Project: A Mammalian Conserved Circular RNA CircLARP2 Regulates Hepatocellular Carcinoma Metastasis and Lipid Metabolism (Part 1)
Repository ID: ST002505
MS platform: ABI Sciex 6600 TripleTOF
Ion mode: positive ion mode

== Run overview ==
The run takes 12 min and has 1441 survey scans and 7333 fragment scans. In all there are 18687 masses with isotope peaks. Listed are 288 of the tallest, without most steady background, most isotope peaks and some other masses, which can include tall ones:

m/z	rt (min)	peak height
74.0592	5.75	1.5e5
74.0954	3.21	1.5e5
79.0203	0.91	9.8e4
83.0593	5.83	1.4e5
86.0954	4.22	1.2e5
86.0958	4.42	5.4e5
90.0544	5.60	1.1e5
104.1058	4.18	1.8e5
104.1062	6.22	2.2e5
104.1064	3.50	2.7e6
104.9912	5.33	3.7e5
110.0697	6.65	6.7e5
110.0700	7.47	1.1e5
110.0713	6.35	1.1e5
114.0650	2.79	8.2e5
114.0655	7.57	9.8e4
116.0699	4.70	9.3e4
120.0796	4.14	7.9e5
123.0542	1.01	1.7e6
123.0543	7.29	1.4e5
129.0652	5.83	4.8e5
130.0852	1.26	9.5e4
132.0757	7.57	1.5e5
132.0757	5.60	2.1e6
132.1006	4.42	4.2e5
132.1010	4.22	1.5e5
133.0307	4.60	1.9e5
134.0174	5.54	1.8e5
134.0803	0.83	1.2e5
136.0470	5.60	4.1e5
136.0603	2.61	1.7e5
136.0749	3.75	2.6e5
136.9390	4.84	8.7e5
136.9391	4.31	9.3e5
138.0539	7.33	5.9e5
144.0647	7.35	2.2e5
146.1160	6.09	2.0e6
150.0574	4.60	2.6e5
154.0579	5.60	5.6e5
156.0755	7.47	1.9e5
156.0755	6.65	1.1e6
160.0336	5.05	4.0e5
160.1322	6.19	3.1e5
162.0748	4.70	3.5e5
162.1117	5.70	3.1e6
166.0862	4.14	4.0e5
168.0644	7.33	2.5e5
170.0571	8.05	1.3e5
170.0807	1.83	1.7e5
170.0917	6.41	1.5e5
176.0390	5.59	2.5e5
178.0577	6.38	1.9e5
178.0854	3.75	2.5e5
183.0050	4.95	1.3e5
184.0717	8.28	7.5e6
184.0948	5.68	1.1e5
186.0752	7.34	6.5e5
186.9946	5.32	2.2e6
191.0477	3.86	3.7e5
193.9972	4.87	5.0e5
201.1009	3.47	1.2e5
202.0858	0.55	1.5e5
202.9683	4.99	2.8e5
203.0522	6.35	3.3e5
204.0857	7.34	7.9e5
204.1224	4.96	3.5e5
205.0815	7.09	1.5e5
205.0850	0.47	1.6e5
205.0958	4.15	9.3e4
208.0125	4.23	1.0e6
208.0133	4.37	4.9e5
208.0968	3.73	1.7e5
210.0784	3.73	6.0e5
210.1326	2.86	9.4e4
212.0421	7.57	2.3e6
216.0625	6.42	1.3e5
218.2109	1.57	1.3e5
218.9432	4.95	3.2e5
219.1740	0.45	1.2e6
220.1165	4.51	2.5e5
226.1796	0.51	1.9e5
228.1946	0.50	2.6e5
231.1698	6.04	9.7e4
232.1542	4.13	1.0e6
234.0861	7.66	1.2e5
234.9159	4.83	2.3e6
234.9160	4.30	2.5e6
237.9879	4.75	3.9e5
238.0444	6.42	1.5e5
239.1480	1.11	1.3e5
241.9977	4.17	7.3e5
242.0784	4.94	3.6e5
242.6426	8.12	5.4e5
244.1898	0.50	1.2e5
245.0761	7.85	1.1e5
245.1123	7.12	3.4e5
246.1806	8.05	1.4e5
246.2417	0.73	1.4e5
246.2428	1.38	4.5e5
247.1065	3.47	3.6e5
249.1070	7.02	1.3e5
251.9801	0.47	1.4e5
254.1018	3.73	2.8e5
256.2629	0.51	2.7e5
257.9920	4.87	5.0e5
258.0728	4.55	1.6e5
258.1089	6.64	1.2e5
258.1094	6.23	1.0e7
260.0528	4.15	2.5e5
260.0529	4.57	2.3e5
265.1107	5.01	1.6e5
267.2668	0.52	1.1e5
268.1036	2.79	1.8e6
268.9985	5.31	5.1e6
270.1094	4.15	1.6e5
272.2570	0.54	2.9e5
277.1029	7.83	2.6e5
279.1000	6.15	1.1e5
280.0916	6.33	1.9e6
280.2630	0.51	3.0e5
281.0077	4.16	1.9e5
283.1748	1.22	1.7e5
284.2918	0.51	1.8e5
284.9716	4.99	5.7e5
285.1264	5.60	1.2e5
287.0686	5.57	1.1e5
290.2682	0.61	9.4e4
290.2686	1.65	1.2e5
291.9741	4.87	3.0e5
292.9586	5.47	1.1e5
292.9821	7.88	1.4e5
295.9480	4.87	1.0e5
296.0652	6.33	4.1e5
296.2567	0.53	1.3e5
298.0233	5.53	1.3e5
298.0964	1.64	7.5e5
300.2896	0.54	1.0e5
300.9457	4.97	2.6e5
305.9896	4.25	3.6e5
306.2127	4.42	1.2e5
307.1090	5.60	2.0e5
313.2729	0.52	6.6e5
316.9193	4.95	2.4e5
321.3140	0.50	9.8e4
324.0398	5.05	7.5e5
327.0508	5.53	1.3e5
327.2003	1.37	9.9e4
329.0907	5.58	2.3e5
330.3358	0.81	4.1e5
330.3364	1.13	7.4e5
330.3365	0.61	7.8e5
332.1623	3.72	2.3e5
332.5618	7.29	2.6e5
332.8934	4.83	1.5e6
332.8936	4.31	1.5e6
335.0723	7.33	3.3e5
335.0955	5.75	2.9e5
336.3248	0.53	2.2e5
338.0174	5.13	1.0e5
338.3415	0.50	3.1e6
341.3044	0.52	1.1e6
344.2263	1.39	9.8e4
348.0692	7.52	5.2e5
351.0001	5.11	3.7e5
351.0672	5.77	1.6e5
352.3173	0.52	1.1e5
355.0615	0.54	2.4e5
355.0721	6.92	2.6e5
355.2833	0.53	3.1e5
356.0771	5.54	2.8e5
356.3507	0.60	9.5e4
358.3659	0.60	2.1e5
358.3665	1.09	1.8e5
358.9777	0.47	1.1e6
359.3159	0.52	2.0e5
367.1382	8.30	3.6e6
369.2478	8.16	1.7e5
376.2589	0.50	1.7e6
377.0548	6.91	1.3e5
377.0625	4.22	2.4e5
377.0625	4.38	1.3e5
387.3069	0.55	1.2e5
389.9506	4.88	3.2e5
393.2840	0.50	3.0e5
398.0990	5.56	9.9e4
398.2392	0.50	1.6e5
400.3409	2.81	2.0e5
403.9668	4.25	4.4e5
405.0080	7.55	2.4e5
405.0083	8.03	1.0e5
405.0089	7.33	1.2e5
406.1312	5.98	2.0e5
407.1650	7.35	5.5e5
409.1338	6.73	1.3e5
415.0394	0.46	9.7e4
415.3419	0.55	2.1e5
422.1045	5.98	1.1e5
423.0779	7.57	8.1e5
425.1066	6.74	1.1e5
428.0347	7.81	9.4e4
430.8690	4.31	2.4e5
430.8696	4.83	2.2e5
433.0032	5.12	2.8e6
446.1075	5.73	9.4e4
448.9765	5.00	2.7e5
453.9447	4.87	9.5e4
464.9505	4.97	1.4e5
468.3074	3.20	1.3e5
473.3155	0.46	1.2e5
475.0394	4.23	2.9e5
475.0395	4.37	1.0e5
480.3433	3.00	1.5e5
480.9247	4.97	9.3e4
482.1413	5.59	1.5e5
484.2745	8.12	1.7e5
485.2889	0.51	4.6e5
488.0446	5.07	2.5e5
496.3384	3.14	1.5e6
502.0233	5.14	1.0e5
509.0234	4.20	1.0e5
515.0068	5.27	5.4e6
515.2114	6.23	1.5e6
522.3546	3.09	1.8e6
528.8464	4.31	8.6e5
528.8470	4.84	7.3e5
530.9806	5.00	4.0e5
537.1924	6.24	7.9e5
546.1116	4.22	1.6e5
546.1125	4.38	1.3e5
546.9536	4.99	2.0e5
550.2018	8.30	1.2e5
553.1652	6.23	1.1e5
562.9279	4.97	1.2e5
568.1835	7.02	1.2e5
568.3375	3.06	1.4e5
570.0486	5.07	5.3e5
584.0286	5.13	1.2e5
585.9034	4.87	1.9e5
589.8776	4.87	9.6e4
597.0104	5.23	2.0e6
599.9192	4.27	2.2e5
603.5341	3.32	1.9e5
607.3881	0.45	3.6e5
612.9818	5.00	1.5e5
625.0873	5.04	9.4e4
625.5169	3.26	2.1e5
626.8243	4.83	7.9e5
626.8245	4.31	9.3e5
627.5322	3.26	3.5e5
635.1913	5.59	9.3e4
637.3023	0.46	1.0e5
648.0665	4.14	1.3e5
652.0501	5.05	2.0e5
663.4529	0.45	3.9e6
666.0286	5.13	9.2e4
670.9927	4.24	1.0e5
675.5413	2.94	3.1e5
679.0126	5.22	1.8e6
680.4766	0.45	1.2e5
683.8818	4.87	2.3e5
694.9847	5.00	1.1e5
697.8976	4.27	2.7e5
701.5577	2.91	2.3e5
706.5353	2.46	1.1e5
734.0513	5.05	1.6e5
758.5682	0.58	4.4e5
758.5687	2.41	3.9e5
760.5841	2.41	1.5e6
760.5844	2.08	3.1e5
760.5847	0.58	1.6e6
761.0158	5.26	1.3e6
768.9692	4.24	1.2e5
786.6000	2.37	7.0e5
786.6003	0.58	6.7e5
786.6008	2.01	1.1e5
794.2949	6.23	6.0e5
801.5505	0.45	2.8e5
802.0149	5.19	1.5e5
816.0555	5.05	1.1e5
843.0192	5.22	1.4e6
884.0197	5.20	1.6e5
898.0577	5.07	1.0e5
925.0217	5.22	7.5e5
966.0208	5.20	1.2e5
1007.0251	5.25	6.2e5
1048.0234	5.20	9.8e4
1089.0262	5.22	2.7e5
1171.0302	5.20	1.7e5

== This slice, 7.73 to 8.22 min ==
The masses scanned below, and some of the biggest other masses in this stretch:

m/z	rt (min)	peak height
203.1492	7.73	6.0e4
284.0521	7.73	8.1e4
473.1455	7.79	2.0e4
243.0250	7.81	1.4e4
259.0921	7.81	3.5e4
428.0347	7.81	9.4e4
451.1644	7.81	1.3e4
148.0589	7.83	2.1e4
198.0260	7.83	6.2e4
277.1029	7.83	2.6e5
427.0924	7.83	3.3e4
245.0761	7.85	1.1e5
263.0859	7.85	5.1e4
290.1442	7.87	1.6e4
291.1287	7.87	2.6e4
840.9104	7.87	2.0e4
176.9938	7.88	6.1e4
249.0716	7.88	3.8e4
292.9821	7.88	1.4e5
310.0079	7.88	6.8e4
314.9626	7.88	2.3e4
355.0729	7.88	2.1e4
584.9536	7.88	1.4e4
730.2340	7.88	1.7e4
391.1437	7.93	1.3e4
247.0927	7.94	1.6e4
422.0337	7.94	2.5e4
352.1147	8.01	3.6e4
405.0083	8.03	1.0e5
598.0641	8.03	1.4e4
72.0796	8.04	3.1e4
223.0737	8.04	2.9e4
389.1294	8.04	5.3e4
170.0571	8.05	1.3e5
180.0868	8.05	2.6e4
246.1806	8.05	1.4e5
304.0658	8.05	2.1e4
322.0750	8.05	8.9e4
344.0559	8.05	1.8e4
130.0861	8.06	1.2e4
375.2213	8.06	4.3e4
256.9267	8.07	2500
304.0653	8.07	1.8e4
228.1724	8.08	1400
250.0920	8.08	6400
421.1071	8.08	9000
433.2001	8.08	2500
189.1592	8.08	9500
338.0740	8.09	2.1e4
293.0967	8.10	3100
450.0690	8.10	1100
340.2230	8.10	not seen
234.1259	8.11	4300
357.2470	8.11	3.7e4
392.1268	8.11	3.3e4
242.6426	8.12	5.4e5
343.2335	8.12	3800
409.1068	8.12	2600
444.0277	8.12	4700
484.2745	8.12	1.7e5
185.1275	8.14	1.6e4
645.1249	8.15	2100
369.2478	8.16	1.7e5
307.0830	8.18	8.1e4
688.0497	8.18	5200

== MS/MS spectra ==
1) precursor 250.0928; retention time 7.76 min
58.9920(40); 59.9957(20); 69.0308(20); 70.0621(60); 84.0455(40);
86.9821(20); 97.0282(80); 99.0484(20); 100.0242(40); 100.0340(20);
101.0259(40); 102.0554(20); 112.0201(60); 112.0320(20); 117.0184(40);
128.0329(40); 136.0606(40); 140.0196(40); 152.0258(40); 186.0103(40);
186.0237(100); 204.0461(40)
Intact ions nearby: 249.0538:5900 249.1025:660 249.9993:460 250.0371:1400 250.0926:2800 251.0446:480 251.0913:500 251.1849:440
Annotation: Ion formula C10H12N5O3+; adduct and structure open. Possibly formed in the source.

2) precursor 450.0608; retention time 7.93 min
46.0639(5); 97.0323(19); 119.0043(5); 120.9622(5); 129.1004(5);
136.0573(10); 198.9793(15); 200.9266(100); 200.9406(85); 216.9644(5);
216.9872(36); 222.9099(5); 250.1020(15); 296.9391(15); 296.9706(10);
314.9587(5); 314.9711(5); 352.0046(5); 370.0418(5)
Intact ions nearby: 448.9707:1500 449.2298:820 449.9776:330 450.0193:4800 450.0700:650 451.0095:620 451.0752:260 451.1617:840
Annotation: Reads as inorganic or metal-containing ion. Estimated probability 0.65.

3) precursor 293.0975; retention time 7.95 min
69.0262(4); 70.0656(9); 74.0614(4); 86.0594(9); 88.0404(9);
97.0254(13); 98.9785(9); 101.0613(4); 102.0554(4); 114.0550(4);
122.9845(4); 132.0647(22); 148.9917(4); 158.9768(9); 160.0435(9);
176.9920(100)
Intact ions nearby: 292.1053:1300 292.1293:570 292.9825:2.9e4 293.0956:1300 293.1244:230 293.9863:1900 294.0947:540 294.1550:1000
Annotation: Ion formula C10H17N2O8+; adduct and structure open. A better scan would help confirm this. The spectrum may be mixed.

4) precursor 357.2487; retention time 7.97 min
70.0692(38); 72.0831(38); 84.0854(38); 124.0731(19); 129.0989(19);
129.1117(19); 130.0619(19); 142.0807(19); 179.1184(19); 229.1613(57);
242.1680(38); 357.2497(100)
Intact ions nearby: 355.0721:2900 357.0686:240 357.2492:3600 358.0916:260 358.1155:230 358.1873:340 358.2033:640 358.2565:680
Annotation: Tentative composition C17H33N4O4+. This spectrum alone may not be enough to confirm it.

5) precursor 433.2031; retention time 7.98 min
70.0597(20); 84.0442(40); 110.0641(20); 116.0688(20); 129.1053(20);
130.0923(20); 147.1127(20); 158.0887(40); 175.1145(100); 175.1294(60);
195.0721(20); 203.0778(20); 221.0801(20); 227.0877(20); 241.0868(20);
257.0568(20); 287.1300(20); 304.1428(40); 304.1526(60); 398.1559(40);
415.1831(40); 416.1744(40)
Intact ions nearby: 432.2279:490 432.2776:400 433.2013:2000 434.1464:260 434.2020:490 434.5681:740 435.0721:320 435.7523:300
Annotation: Neutral losses: NH3 to 416.1744. Fragments with one fitting formula: 84.0442 C4H6NO+.

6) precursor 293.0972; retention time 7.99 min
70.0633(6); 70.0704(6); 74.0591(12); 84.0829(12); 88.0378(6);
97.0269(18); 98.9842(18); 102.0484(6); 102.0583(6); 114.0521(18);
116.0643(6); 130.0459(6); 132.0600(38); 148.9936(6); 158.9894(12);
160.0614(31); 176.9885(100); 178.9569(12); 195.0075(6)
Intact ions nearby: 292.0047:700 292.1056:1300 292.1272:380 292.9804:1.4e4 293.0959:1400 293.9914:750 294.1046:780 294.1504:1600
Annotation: Tentative composition C10H17N2O8+. Much of the strong signal is not assigned to this ion. The spectrum may be mixed.

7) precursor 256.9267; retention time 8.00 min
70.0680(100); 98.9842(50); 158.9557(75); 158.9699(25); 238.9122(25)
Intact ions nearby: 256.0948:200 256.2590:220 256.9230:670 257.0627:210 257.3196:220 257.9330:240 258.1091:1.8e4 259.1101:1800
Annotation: Reads as inorganic or metal-containing ion. Estimated probability 0.65.

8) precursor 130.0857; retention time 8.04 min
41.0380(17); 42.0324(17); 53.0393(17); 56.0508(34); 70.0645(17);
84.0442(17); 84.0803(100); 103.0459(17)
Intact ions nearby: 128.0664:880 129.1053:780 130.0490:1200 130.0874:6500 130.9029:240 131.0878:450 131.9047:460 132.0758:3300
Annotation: Ion formula C6H12NO2+; adduct and structure open. Estimated probability 1.00.
Peaks:
  41.0380 C3H5+
  42.0324 C2H4N+
  53.0393 C4H5+
  56.0508 C3H6N+
  70.0645 C4H8N+
  84.0442 C4H6NO+
  84.0803 C5H10N+

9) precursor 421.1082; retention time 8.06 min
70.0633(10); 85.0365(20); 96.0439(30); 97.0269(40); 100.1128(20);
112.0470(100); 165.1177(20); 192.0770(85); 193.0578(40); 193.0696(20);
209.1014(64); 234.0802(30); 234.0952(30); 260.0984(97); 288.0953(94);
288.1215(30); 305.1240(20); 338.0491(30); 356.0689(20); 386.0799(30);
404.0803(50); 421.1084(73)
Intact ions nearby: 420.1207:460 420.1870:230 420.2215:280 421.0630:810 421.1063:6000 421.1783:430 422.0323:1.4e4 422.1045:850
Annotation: Neutral losses: NH3 to 404.0803. Fragments with one fitting formula: 100.1128 C6H14N+.

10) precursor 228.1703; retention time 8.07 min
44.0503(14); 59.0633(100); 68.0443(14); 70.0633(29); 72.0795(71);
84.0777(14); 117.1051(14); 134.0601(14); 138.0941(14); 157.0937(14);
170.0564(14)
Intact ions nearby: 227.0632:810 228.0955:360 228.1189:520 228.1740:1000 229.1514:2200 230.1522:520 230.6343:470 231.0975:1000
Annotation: Ion formula C11H22N3O2+; adduct and structure open. Another ion of the same compound would help confirm this. Much of the strong signal is not assigned to this ion.

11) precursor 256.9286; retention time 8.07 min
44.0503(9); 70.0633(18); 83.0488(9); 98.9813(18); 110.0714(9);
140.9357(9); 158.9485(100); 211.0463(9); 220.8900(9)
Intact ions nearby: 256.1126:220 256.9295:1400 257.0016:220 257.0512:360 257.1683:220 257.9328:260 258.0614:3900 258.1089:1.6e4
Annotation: Reads as inorganic or metal-containing ion. Estimated probability 0.80. The spectrum may be mixed.

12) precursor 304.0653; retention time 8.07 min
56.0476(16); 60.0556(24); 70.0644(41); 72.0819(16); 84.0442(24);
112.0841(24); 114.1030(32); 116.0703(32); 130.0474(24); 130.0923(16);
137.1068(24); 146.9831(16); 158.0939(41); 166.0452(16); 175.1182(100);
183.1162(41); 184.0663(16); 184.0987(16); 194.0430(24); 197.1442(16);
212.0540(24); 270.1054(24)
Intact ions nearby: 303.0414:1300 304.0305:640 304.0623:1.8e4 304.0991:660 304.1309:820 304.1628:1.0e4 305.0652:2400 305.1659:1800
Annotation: Ion formula C11H14NO9+; adduct and structure open. Another ion of the same compound would help confirm this. Much of the strong signal is not assigned to this ion.

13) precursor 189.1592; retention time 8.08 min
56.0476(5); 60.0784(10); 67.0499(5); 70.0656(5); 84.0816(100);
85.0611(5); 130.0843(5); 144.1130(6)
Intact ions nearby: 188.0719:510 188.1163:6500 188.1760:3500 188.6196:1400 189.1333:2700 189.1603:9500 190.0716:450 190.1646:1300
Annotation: Ion formula C9H21N2O2+; adduct and structure open. A better scan would help confirm this. Estimated probability 0.98.
Peaks:
  70.0656 C4H8N+
  84.0816 C5H10N+

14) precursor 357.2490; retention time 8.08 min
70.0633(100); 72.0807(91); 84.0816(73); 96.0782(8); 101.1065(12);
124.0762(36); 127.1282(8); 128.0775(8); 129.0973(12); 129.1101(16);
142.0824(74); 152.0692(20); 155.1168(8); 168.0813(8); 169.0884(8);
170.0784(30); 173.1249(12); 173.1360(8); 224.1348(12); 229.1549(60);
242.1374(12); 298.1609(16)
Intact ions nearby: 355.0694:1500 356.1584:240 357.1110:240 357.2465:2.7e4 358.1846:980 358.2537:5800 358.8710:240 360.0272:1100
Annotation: Fragments with one fitting formula: 101.1065 C5H13N2+, 84.0816 C5H10N+, 72.0807 C4H10N+.

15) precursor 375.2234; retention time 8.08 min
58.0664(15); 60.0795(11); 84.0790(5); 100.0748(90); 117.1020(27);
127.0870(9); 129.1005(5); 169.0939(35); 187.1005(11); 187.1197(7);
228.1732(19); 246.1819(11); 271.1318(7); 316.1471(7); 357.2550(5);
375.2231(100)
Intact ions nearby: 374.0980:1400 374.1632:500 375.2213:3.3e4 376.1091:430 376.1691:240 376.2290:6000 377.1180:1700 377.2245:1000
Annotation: Ion formula C16H31N4O6+; adduct and structure open. Estimated probability 0.93.
Peaks:
  58.0664 C3H8N+
  60.0795 C3H10N+
  100.0748 C5H10NO+
  117.1020 C5H13N2O+
  127.0870 C6H11N2O+
  187.1197 C7H15N4O2+
  246.1819 C11H24N3O3+
  316.1471 C13H22N3O6+
  375.2231 C16H31N4O6+ precursor

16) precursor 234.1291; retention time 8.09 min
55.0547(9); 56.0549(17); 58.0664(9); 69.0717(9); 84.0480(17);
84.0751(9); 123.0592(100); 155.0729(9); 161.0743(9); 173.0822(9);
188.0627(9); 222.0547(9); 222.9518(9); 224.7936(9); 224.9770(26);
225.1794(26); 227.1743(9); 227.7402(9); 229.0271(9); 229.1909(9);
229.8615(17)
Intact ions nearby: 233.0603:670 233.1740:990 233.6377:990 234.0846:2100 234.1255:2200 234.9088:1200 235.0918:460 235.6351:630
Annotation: Fragments with one fitting formula: 58.0664 C3H8N+, 55.0547 C4H7+.

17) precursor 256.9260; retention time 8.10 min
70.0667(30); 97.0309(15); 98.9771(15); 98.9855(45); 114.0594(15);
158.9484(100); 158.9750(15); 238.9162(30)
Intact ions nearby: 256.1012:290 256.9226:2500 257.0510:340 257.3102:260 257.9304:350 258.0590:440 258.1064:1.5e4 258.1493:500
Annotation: Reads as inorganic or metal-containing ion. Estimated probability 0.80.

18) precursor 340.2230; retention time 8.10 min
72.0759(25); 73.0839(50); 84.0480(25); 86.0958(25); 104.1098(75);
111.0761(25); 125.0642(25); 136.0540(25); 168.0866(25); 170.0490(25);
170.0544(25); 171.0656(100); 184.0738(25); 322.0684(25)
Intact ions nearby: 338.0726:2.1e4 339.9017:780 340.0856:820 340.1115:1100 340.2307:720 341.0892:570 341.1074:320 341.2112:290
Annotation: Fragments with one fitting formula: 170.0544 C6H8N3O3+, 86.0958 C5H12N+.

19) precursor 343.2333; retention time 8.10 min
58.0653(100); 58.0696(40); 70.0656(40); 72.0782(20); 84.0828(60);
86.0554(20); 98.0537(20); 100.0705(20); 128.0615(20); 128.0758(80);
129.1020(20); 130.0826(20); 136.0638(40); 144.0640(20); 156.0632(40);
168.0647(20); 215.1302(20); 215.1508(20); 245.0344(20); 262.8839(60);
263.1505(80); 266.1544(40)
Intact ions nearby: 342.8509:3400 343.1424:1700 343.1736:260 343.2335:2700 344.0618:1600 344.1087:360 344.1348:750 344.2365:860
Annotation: Fragments with one fitting formula: 70.0656 C4H8N+, 58.0653 C3H8N+. The spectrum may be mixed.

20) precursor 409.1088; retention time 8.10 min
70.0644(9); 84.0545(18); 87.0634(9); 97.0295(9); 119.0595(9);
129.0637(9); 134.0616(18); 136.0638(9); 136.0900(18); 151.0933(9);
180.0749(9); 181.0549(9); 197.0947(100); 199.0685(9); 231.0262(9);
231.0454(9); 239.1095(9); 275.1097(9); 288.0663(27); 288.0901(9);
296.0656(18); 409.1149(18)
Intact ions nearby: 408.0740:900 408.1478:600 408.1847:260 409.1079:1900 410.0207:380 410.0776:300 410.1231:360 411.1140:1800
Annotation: Fragments with one fitting formula: 97.0295 C5H5O2+, 84.0545 C3H6N3+, 70.0644 C4H8N+.

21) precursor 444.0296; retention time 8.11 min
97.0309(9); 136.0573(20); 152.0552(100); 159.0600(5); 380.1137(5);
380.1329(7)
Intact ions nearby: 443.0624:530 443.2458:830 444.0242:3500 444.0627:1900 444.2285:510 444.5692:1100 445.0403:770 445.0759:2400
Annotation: [M+H]+ of C10H15N5O11P2; best candidate, uncertain: Guanosine diphosphate, Nc1nc(=O)c2ncn(C3OC(COP(=O)(O)OP(=O)(O)O)C(O)C3O)c2[nH]1. Estimated probability 0.69.
Structure candidates for C10H15N5O11P2 [M+H]+, most likely first:
  Guanosine diphosphate, Nc1nc(=O)c2ncn(C3OC(COP(=O)(O)OP(=O)(O)O)C(O)C3O)c2[nH]1: 69%
  other: 31%

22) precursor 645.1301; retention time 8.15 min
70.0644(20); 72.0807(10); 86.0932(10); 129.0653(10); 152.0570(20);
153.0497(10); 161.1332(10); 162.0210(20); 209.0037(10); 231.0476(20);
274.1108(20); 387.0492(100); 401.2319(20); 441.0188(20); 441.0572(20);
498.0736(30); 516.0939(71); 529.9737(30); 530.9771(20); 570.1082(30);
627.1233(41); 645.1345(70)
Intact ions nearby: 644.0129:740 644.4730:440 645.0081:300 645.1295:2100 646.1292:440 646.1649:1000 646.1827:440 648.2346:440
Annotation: Neutral losses: H2O to 627.1233. Fragments with one fitting formula: 161.1332 C12H17+, 72.0807 C4H10N+, 70.0644 C4H8N+.

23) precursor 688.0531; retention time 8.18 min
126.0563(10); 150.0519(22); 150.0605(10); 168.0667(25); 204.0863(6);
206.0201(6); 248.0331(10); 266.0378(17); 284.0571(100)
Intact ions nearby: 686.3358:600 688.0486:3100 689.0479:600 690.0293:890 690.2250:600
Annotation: Ion formula C17H29N3O20P3+; adduct and structure open. Estimated probability 0.92.
Peaks:
  168.0667 C8H10NO3+
  204.0863 C8H14NO5+

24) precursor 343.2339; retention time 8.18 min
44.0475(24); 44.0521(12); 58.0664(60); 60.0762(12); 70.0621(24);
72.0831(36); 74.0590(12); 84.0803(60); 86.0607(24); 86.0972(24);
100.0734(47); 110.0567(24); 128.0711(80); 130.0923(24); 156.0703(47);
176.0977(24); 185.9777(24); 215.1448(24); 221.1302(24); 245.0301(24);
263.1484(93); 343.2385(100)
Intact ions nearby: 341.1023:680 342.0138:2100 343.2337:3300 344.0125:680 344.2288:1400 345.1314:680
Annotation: Fragments with one fitting formula: 86.0972 C5H12N+, 86.0607 C4H8NO+, 84.0803 C5H10N+, 74.0590 C3H8NO+, 58.0664 C3H8N+.

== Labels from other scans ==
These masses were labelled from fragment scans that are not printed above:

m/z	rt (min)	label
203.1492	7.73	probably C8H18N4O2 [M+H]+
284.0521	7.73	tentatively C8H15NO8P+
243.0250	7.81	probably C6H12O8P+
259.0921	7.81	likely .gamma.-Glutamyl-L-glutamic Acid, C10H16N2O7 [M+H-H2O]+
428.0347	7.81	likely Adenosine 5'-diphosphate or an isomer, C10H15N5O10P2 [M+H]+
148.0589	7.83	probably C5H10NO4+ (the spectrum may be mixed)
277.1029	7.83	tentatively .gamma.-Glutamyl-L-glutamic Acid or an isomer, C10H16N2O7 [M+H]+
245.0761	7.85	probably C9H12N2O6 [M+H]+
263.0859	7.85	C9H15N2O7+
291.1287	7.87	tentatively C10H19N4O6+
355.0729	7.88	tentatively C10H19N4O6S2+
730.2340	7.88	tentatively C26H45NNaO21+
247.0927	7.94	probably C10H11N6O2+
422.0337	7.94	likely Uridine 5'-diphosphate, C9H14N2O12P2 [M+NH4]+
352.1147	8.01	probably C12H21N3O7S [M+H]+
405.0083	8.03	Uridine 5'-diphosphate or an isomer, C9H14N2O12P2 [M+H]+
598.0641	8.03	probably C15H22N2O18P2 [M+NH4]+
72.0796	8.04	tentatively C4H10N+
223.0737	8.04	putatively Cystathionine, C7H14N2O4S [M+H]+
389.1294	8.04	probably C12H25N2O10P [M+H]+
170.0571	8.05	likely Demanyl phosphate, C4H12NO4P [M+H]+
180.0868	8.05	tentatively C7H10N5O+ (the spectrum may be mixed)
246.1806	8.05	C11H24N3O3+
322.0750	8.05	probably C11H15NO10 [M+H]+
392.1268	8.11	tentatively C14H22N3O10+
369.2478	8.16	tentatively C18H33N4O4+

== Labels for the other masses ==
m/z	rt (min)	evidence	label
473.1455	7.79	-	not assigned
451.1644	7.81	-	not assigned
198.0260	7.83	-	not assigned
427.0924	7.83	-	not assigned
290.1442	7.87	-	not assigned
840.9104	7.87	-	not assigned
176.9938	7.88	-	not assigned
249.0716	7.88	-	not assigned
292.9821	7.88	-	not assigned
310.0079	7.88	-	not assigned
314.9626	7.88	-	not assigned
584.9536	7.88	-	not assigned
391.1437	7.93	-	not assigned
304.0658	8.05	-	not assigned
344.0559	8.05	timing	probably [M+Na]+ of the molecule that gives 322.0750 (C11H15NO10)
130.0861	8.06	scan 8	C6H12NO2+
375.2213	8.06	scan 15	C16H31N4O6+
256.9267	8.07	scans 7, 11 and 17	probably an inorganic or metal-containing ion
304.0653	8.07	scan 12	probably C11H14NO9+ (the spectrum may be mixed)
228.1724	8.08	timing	probably an in-source fragment of the molecule that gives 375.2213 (C16H31N4O6+)
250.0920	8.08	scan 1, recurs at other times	probably C10H12N5O3+ (perhaps background, or a peak's tail)
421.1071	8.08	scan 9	not assigned
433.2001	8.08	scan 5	not assigned
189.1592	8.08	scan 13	probably C9H21N2O2+
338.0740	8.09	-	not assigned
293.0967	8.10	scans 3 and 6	probably C10H17N2O8+ (the spectrum may be mixed)
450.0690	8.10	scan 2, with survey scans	probably an isotope peak of 449.0726
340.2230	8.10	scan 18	not assigned
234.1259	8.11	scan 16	not assigned
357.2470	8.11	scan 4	tentatively C17H33N4O4+
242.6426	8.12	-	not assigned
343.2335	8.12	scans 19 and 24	not assigned
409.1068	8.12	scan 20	not assigned
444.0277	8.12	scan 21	tentatively Guanosine diphosphate, C10H15N5O11P2 [M+H]+
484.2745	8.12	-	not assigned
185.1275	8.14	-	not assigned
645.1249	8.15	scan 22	not assigned
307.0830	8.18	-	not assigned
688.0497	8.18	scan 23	C17H29N3O20P3+

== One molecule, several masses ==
- At 8.05 min, 2 masses probably come from one molecule, C11H15NO10: 322.0750 [M+H]+ and 344.0559 [M+Na]+.